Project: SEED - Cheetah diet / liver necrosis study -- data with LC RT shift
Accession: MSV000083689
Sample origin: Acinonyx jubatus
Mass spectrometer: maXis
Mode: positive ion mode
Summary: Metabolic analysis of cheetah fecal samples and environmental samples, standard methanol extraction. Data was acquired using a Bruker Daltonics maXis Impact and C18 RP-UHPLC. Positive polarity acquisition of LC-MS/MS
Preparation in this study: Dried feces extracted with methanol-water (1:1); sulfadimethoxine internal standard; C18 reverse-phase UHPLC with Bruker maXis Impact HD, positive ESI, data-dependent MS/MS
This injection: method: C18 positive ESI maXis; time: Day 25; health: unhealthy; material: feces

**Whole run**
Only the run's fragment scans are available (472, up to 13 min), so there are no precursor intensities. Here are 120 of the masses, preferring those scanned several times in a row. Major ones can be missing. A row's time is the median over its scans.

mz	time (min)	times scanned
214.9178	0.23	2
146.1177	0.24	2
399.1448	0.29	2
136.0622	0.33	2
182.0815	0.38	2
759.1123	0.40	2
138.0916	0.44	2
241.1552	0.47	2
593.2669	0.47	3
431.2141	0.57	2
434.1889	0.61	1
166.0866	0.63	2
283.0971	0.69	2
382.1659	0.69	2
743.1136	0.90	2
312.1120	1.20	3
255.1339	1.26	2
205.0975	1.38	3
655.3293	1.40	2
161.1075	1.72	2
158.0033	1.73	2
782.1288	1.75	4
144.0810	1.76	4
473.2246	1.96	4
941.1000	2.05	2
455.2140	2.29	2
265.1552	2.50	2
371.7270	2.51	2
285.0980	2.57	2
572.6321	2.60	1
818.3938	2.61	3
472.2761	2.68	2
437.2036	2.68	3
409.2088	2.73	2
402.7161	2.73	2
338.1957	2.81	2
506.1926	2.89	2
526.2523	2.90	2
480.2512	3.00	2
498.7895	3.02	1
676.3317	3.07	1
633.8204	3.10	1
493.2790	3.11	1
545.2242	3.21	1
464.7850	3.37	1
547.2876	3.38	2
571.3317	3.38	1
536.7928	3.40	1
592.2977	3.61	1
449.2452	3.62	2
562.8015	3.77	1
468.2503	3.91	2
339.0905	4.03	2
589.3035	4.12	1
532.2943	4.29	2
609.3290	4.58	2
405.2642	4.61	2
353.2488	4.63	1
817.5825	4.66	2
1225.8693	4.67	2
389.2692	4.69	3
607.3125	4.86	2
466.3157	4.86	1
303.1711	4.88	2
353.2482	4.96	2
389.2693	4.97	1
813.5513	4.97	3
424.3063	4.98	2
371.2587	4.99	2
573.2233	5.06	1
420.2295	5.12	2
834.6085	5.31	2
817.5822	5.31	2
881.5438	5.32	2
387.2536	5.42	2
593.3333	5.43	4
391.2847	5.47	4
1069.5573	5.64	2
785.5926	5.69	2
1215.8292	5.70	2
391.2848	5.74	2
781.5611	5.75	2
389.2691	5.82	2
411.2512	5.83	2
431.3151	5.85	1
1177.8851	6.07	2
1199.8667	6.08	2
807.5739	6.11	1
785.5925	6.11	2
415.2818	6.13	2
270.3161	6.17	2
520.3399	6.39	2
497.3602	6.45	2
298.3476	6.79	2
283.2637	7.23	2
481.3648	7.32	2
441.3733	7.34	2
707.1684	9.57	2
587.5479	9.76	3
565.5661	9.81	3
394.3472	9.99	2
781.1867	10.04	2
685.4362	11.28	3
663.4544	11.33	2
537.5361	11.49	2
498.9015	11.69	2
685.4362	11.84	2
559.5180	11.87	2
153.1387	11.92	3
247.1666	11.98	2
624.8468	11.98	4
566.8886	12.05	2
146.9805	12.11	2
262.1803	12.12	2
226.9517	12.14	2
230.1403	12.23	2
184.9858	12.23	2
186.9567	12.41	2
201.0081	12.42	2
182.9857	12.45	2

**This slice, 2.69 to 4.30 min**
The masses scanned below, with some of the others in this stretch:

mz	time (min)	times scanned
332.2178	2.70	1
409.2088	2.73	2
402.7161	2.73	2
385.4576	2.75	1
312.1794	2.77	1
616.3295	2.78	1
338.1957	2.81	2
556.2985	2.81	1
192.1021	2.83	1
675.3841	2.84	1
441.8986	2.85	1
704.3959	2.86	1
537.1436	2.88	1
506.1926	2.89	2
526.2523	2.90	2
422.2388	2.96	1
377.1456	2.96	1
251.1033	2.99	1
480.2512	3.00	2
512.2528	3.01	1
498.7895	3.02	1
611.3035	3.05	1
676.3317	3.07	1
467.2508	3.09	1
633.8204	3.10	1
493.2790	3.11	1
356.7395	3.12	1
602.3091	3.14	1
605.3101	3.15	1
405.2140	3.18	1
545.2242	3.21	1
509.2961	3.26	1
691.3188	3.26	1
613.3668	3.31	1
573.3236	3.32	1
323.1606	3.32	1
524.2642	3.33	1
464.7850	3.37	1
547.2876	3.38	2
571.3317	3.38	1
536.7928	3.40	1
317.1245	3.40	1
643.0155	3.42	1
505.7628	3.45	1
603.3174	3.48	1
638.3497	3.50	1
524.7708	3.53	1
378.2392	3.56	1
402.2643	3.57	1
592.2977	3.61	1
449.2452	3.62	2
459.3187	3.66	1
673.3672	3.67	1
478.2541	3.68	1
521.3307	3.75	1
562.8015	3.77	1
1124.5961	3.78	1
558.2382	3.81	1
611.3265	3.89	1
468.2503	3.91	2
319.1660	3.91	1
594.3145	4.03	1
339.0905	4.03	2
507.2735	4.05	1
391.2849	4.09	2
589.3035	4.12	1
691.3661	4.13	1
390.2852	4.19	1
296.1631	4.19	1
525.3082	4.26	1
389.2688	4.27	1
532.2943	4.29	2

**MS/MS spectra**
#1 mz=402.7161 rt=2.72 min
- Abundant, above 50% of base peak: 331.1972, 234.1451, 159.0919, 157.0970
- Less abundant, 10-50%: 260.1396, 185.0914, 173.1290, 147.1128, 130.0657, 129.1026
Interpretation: Low-mass fragments fit 173.1290 C8H17N2O2+, 159.0919 C10H11N2+, 147.1128 C6H15N2O2+, 130.0657 C9H8N+, 129.1026 C6H13N2O+. Possible markers: 159.0919 (tryptophan immonium), 130.0657 (indole methylene).

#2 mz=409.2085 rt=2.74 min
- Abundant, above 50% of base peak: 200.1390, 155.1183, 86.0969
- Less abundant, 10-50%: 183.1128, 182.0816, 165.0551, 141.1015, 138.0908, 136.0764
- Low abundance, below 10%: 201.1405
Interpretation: Tentatively Asn-Leu-Tyr, CC(C)CC(NC(=O)C(N)CC(N)=O)C(=O)NC(Cc1ccc(O)cc1)C(=O)O or a related isomer (C19H28N4O6, [M+H]+). Estimated probability 0.52. Likely class: Polypeptides.
Possible structures for C19H28N4O6 [M+H]+ (probability):
- Asn-Leu-Tyr, CC(C)CC(NC(=O)C(N)CC(N)=O)C(=O)NC(Cc1ccc(O)cc1)C(=O)O, p=0.42
- Asn-Ile-Tyr, CCC(C)C(NC(=O)C(N)CC(N)=O)C(=O)NC(Cc1ccc(O)cc1)C(=O)O, p=0.10
- other, p=0.48
Peaks:
- m/z 86.0969 C5H12N+
- m/z 136.0764 C8H10NO+
- m/z 138.0908 C8H12NO+
- m/z 155.1183 C8H15N2O+
- m/z 165.0551 C9H9O3+
- m/z 182.0816 C9H12NO3+
- m/z 183.1128 C9H15N2O2+
- m/z 200.1390 C9H18N3O2+

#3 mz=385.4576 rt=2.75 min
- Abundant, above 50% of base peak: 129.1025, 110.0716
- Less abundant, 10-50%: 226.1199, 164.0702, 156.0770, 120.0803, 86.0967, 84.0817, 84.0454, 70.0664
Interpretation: Low-mass fragments fit 156.0770 C6H10N3O2+, 129.1025 C6H13N2O+, 110.0716 C5H8N3+, 86.0967 C5H12N+. Possible markers: 110.0716 (histidine immonium), 86.0967 (leucine or isoleucine immonium).

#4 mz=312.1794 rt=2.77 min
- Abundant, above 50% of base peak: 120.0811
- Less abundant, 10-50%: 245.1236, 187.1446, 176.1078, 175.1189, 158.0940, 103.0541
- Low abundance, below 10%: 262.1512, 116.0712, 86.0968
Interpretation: Low-mass fragments fit 120.0811 C8H10N+, 116.0712 C5H10NO2+, 103.0541 C8H7+, 86.0968 C5H12N+. Possible markers: 120.0811 (phenylalanine immonium). Formula candidates: C16H26NO5+ 0.10.

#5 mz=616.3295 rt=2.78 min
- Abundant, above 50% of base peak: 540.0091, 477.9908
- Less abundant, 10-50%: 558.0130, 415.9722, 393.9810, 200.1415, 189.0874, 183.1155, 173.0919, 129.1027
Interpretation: Ion formula probably C26H46N7O10+. A better scan would help confirm this.

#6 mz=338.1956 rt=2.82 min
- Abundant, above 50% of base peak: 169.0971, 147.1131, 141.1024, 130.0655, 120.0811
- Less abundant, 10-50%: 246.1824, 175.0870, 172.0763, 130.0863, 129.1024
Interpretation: Low-mass fragments fit 147.1131 C6H15N2O2+, 141.1024 C7H13N2O+, 130.0863 C6H12NO2+, 130.0655 C9H8N+, 129.1024 C6H13N2O+, 120.0811 C8H10N+. Possible markers: 130.0655 (indole methylene), 120.0811 (phenylalanine immonium).

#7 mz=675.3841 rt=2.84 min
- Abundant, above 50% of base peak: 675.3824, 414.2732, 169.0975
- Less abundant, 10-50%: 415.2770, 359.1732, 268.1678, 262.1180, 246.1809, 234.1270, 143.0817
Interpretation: Likely formula C32H50N8O8 ([M+H]+, ion C32H51N8O8+). Estimated probability 0.90. Likely class: Carboxylic acids and derivatives.
Possible structures for C32H50N8O8 [M+H]+ (probability):
- CC(NC(=O)C1CCCN1C(=O)C(Cc1ccccc1)NC(=O)C(N)CC(N)=O)C(=O)NC(C(=O)NC(CCCCN)C(=O)O)C(C)C (in silico), p=0.22
- other, p=0.78
Peaks:
- m/z 143.0817 C6H11N2O2+
- m/z 169.0975 C8H13N2O2+
- m/z 246.1809 C11H24N3O3+
- m/z 675.3824 precursor

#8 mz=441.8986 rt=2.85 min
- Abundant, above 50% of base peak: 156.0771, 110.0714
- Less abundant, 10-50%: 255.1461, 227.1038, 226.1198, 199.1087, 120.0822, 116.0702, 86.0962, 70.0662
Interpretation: Low-mass fragments fit 156.0771 C6H10N3O2+, 116.0702 C5H10NO2+, 110.0714 C5H8N3+, 86.0962 C5H12N+. Possible markers: 110.0714 (histidine immonium), 86.0962 (leucine or isoleucine immonium).

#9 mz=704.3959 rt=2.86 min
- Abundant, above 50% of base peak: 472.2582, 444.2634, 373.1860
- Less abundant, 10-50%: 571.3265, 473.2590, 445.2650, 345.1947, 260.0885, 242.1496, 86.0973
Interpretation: Low-mass fragments fit 86.0973 C5H12N+. Possible markers: 86.0973 (leucine or isoleucine immonium).

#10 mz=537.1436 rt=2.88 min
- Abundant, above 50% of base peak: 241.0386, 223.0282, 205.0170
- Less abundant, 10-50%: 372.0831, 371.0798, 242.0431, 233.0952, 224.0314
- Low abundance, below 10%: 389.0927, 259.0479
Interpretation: Not annotated.

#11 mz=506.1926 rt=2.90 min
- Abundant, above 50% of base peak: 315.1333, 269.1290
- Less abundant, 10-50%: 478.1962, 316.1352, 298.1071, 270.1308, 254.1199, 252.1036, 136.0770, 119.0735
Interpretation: Likely formula C27H27N3O7 ([M+H]+, ion C27H28N3O7+). Estimated probability 0.96.
Possible structures for C27H27N3O7 [M+H]+ (probability):
- NC1Cc2ccc(O)c(c2)Oc2ccc(cc2)CC(C(=O)O)NC(=O)C(Cc2ccc(O)cc2)NC1=O (in silico), p=0.14
- NC1Cc2ccc(cc2)Oc2cc(ccc2O)CC(C(=O)O)N=C(O)C(Cc2ccc(O)cc2)N=C1O (in silico), p=0.03
- other, p=0.83
Peaks:
- m/z 119.0735 C8H9N+•
- m/z 269.1290 C16H17N2O2+
- m/z 298.1071 C17H16NO4+
- m/z 315.1333 C17H19N2O4+ loss of C10H9NO3
- m/z 478.1962 C26H28N3O6+ loss of CO

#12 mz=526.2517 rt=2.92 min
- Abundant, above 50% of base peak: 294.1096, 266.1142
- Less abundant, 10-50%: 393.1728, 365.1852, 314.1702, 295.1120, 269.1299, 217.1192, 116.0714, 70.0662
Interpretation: Low-mass fragments fit 116.0714 C5H10NO2+.

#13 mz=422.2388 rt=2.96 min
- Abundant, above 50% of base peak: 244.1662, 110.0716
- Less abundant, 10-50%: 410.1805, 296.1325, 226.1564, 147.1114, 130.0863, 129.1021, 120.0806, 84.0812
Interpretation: Low-mass fragments fit 130.0863 C6H12NO2+, 120.0806 C8H10N+, 110.0716 C5H8N3+, 84.0812 C5H10N+. Possible markers: 120.0806 (phenylalanine immonium), 110.0716 (histidine immonium), 84.0812 (lysine or pipecolate immonium).

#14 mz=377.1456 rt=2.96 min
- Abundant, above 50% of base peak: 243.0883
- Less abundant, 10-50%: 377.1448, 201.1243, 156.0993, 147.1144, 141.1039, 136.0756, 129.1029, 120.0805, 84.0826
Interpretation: Tentatively Riboflavin, Cc1cc2nc3c(=O)[nH]c(=O)nc-3n(CC(O)C(O)C(O)CO)c2cc1C (C17H20N4O6, [M+H]+). Estimated probability 0.58. Likely class: Pteridines and derivatives.
Possible structures for C17H20N4O6 [M+H]+ (probability):
- Riboflavin, Cc1cc2nc3c(=O)[nH]c(=O)nc-3n(CC(O)C(O)C(O)CO)c2cc1C, p=0.58
- Cc1ccc2c(nc3c(=O)[nH]c(=O)nc-3n2CC(O)C(O)C(O)CO)c1C, p=0.11
- other, p=0.31
Peaks:
- m/z 120.0805 C8H10N+
- m/z 129.1029 C6H13N2O+
- m/z 136.0756 C8H10NO+
- m/z 201.1243 C9H17N2O3+ loss of C8H4N2O3
- m/z 243.0883 C12H11N4O2+ loss of C5H10O4
- m/z 377.1448 precursor

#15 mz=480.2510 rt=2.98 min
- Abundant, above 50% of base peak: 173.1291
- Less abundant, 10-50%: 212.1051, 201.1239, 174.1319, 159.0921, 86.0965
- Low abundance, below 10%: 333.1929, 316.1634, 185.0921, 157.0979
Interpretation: Low-mass fragments fit 173.1291 C8H17N2O2+, 159.0921 C10H11N2+, 157.0979 C7H13N2O2+, 86.0965 C5H12N+. Possible markers: 86.0965 (leucine or isoleucine immonium).

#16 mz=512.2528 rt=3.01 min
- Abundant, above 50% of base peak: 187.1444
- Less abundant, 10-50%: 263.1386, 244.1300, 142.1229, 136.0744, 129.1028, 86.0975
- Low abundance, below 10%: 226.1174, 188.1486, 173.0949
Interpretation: Low-mass fragments fit 142.1229 C8H16NO+, 129.1028 C6H13N2O+.

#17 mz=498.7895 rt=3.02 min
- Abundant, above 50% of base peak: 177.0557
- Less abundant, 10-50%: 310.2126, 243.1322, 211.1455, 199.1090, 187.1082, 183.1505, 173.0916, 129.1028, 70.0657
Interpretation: Low-mass fragments fit 129.1028 C6H13N2O+, 70.0657 C4H8N+.

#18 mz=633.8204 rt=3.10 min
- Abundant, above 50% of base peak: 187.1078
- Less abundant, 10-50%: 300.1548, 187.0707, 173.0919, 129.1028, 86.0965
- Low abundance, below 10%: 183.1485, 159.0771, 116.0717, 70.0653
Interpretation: Low-mass fragments fit 173.0919 C7H13N2O3+, 159.0771 C6H11N2O3+, 129.1028 C6H13N2O+, 86.0965 C5H12N+, 70.0653 C4H8N+.

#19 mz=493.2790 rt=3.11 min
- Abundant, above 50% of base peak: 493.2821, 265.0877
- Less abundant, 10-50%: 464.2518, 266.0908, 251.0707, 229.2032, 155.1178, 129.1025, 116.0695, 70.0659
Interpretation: Likely formula C28H36N4O4 ([M+H]+, ion C28H37N4O4+). A better scan would help confirm this. Estimated probability 0.72.
Possible structures for C28H36N4O4 [M+H]+ (probability):
- O=C1C2c3cc(ccc3OC2c2ccc(O)cc2)C2CC(O)=NCCCN1CCCCNCCCN2, p=0.27
- O=C1CC2NCCCCNCCCN(CCCN1)C(=O)C1c3cc2ccc3OC1c1ccc(O)cc1, p=0.06
- O=C1CC2NCCCNCCCCN(CCCN1)C(=O)C=Cc1ccc(O)c(c1)Oc1ccc2cc1, p=0.06
- O=C1CC2NCCCNCCCCN(CCCN1)C(=O)C1c3c(cccc32)OC1c1ccc(O)cc1, p=0.05
- other, p=0.56
Peaks:
- m/z 70.0659 C4H8N+
- m/z 129.1025 C6H13N2O+
- m/z 155.1178 C8H15N2O+
- m/z 229.2032 C11H25N4O+
- m/z 251.0707 C16H11O3+
- m/z 493.2821 precursor

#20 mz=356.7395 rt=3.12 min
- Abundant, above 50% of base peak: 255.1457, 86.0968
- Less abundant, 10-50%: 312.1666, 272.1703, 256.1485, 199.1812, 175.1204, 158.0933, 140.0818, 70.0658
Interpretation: Low-mass fragments fit 140.0818 C6H10N3O+, 86.0968 C5H12N+, 70.0658 C4H8N+. Possible markers: 86.0968 (leucine or isoleucine immonium), 70.0658 (proline immonium).

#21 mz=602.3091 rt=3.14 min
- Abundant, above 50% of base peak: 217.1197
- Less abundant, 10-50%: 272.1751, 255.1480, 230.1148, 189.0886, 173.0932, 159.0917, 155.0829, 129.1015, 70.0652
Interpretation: Low-mass fragments fit 159.0917 C10H11N2+, 70.0652 C4H8N+. Possible markers: 159.0917 (tryptophan immonium), 70.0652 (proline immonium).

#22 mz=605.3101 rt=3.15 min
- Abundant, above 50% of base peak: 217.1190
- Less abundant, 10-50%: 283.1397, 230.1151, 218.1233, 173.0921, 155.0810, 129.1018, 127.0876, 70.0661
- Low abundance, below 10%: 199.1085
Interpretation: Low-mass fragments fit 173.0921 C7H13N2O3+.

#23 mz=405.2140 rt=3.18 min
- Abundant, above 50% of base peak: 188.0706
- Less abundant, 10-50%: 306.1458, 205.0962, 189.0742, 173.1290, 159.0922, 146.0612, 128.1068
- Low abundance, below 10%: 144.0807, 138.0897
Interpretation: [M+H]+ of C20H28N4O5; probably CC(C)C(N)C(=O)NC(C(=O)NC(Cc1c[nH]c2ccccc12)C(=O)O)C(C)O or a near isomer. Estimated probability 0.73. Likely class: Polypeptides.
Peaks:
- m/z 128.1068 C7H14NO+
- m/z 144.0807 C10H10N+
- m/z 146.0612 C9H8NO+
- m/z 159.0922 C10H11N2+
- m/z 173.1290 C8H17N2O2+
- m/z 188.0706 C11H10NO2+
- m/z 306.1458 C15H20N3O4+ loss of C5H9NO

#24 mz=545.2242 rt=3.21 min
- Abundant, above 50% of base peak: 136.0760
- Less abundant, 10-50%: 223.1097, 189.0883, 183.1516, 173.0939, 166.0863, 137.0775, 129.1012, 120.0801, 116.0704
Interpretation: Ion formula probably C26H33N4O9+. Estimated probability 0.52.
Peaks:
- m/z 116.0704 C5H10NO2+
- m/z 120.0801 C8H10N+
- m/z 136.0760 C8H10NO+
- m/z 166.0863 C9H12NO2+
- m/z 189.0883 C7H13N2O4+

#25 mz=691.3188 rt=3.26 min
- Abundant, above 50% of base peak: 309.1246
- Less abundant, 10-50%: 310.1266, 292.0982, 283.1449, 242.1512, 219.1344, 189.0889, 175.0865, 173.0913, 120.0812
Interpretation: Ion formula probably C33H47N4O12+. A better scan would help confirm this. Estimated probability 0.69.
Peaks:
- m/z 120.0812 C8H10N+
- m/z 175.0865 C10H11N2O+
- m/z 219.1344 C9H19N2O4+
- m/z 242.1512 C11H20N3O3+
- m/z 283.1449 C17H19N2O2+
- m/z 309.1246 C18H17N2O3+

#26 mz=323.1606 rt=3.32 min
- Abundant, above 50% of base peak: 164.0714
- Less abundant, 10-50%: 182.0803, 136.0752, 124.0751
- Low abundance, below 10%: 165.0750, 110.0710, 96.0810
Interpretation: Ion formula C16H23N2O5+; adduct and structure open. A better scan would help confirm this. Estimated probability 0.96.
Peaks:
- m/z 96.0810 C6H10N+
- m/z 124.0751 C7H10NO+ loss of C9H13NO4
- m/z 136.0752 C8H10NO+ loss of C8H13NO4
- m/z 164.0714 C9H10NO2+ loss of C7H13NO3

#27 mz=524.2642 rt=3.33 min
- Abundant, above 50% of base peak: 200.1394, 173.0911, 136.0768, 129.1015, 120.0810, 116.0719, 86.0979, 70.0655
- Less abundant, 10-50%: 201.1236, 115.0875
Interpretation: Low-mass fragments fit 120.0810 C8H10N+, 115.0875 C5H11N2O+, 70.0655 C4H8N+. Possible markers: 120.0810 (phenylalanine immonium), 70.0655 (proline immonium).

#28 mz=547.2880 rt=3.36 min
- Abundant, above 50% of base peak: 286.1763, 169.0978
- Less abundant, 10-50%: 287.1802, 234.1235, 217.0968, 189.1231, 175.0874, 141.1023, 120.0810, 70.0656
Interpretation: Likely formula C26H38N6O7 ([M+H]+, ion C26H39N6O7+). Estimated probability 0.99. Likely class: Polypeptides.
Possible structures for C26H38N6O7 [M+H]+ (probability):
- CC(NC(=O)C1CCCN1C(=O)C(Cc1ccccc1)NC(=O)C(N)CC(N)=O)C(=O)NC(C(=O)O)C(C)C (in silico), p=0.23
- other, p=0.77
Peaks:
- m/z 70.0656 C4H8N+
- m/z 120.0810 C8H10N+
- m/z 141.1023 C7H13N2O+
- m/z 169.0978 C8H13N2O2+
- m/z 175.0874 C10H11N2O+
- m/z 189.1231 C8H17N2O3+
- m/z 217.0968 C12H13N2O2+
- m/z 234.1235 C12H16N3O2+
- m/z 286.1763 C13H24N3O4+

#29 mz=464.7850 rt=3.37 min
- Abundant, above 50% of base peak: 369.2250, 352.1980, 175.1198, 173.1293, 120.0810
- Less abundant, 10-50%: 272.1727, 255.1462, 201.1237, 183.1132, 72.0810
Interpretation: Low-mass fragments fit 120.0810 C8H10N+, 72.0810 C4H10N+. Possible markers: 120.0810 (phenylalanine immonium).

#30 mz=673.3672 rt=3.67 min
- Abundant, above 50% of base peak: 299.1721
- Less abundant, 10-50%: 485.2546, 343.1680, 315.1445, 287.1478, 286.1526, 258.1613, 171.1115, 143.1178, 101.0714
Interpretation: Likely formula C32H48N8O8 ([M+H]+, ion C32H49N8O8+). Estimated probability 0.90.
Possible structures for C32H48N8O8 [M+H]+ (probability):
- CC(C)CC(NC(=O)CN)C(=O)NC(CCC(N)=O)C(=O)NC(Cc1c[nH]c2ccccc12)C(=O)NC(C(=O)NC(C)C(=O)O)C(C)C (in silico), p=0.10
- other, p=0.90
Peaks:
- m/z 101.0714 C4H9N2O+
- m/z 143.1178 C7H15N2O+
- m/z 258.1613 C15H20N3O+

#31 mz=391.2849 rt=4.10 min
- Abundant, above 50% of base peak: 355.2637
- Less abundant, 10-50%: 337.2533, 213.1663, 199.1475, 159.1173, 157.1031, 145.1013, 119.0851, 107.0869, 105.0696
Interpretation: Likely formula C24H38O4 ([M+H]+, ion C24H39O4+). Estimated probability 0.77.
Possible structures (probability):
- CC(CCC(=O)O)C1CCC2C3CC(=O)C4CC(O)CCC4(C)C3CCC12C as [M+H]+, p=0.16
- 3beta,7beta-Dihydroxychol-5-en-24-oic Acid, CC(CCC(=O)O)C1CCC2C3C(O)C=C4CC(O)CCC4(C)C3CCC12C as [M+H]+, p=0.06
- Muricholic acid, CC(CCC(=O)O)C1CCC2C3C(O)C(O)C4CC(O)CCC4(C)C3CCC12C as [M+H-H2O]+, p=0.04
- 12alpha-hydroxy-3-oxo-5beta-cholan-24-oate, CC(CCC(=O)O)C1CCC2C3CCC4CC(=O)CCC4(C)C3CC(O)C12C as [M+H]+, p=0.04
- other, p=0.70
Peaks:
- m/z 105.0696 C8H9+
- m/z 119.0851 C9H11+
- m/z 145.1013 C11H13+
- m/z 159.1173 C12H15+
- m/z 199.1475 C15H19+ loss of C9H20O4
- m/z 337.2533 C24H33O+ loss of 3 H2O
- m/z 355.2637 C24H35O2+ loss of 2 H2O

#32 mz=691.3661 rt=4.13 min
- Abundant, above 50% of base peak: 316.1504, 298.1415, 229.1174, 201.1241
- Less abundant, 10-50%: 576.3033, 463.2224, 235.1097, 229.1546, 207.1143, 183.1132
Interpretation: Likely formula C33H50N6O10 ([M+H]+, ion C33H51N6O10+). Estimated probability 0.99. Likely class: Polypeptides.
Possible structures for C33H50N6O10 [M+H]+ (probability):
- CCC(C)C(NC(=O)C(Cc1ccccc1)NC(=O)C(CO)NC(=O)C(CC(C)C)NC(=O)C(N)CC(=O)O)C(=O)N1CCCC1C(=O)O (in silico), p=0.07
- CCC(C)C(NC(=O)C(N)CC(=O)O)C(=O)NC(CO)C(=O)NC(Cc1ccccc1)C(=O)NC(C(=O)N1CCCC1C(=O)O)C(C)CC (in silico), p=0.04
- other, p=0.89
Peaks:
- m/z 183.1132 C9H15N2O2+
- m/z 201.1241 C9H17N2O3+
- m/z 229.1174 C8H15N5O3+•
- m/z 229.1546 C11H21N2O3+
- m/z 316.1504 C13H22N3O6+
- m/z 463.2224 C24H33NO8+•
- m/z 576.3033 C28H42N5O8+ loss of C5H9NO2

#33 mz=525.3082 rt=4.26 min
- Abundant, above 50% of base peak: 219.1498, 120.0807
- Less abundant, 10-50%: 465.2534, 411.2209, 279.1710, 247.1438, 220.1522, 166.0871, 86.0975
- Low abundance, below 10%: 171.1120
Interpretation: Likely formula C29H40N4O5 ([M+H]+, ion C29H41N4O5+). Estimated probability 0.97.
Possible structures for C29H40N4O5 [M+H]+ (probability):
- CC(C)CC(NC(=O)C(NC(=O)C(N)Cc1ccccc1)C(C)C)C(=O)NC(Cc1ccccc1)C(=O)O (in silico), p=0.18
- CCC(C)C(NC(=O)C(NC(=O)C(N)Cc1ccccc1)C(C)C)C(=O)NC(Cc1ccccc1)C(=O)O (in silico), p=0.05
- other, p=0.77
Peaks:
- m/z 86.0975 C5H12N+
- m/z 120.0807 C8H10N+
- m/z 166.0871 C9H12NO2+
- m/z 219.1498 C13H19N2O+
- m/z 247.1438 C14H19N2O2+
- m/z 279.1710 C15H23N2O3+
- m/z 411.2209 C28H29NO2+•
- m/z 465.2534 C28H35NO5+•

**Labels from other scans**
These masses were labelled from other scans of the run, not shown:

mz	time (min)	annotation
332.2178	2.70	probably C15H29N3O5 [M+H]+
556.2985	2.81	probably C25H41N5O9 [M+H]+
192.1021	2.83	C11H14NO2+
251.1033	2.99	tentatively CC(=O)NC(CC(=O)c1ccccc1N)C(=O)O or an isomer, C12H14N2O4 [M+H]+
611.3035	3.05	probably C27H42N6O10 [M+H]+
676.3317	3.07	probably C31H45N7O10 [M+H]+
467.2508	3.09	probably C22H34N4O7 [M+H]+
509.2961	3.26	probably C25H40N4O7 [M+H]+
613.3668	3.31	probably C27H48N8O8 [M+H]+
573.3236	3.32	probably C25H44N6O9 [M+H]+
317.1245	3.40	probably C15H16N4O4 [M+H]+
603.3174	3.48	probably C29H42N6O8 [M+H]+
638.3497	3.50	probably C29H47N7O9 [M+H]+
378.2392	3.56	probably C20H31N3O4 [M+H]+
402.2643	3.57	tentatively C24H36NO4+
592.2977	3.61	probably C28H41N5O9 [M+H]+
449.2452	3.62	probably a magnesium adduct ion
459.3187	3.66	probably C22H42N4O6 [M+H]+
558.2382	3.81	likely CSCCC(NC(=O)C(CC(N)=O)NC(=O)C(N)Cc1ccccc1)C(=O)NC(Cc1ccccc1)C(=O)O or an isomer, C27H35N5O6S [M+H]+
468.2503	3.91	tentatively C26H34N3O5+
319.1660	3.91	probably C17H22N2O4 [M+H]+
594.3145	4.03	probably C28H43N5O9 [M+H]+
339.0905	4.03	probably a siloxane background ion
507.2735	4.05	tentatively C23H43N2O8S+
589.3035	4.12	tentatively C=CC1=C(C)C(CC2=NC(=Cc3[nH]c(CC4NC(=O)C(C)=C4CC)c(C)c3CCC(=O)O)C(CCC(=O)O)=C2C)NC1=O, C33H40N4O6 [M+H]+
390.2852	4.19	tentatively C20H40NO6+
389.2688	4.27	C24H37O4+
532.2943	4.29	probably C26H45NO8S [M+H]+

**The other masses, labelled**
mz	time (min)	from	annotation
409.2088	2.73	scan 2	tentatively Asn-Leu-Tyr or an isomer, C19H28N4O6 [M+H]+
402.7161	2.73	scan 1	unknown
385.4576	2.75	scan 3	unknown
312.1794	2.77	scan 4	unknown
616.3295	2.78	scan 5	tentatively C26H46N7O10+
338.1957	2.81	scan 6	unknown
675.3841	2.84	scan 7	probably C32H50N8O8 [M+H]+
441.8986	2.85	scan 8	unknown
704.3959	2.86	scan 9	unknown
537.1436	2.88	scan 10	unknown
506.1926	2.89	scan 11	probably C27H27N3O7 [M+H]+
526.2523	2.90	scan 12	unknown
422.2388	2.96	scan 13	unknown
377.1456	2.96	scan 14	tentatively Riboflavin, C17H20N4O6 [M+H]+
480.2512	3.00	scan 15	unknown
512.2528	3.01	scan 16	unknown
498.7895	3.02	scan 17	unknown
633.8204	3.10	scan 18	unknown
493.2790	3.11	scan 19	probably C28H36N4O4 [M+H]+
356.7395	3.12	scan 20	unknown
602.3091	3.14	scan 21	unknown
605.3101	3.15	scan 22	unknown
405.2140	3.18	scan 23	likely CC(C)C(N)C(=O)NC(C(=O)NC(Cc1c[nH]c2ccccc12)C(=O)O)C(C)O or an isomer, C20H28N4O5 [M+H]+
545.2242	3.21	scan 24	tentatively C26H33N4O9+
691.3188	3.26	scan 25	tentatively C33H47N4O12+
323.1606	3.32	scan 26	probably C16H23N2O5+
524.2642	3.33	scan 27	unknown
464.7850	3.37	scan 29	unknown
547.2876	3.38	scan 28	probably C26H38N6O7 [M+H]+
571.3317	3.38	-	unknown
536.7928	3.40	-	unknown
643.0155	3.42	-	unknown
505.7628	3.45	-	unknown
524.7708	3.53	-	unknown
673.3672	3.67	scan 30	probably C32H48N8O8 [M+H]+
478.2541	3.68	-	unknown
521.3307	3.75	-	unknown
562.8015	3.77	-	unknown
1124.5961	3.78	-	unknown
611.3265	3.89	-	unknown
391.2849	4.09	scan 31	probably C24H38O4 [M+H]+
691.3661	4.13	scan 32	probably C33H50N6O10 [M+H]+
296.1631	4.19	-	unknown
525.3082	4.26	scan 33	probably C29H40N4O5 [M+H]+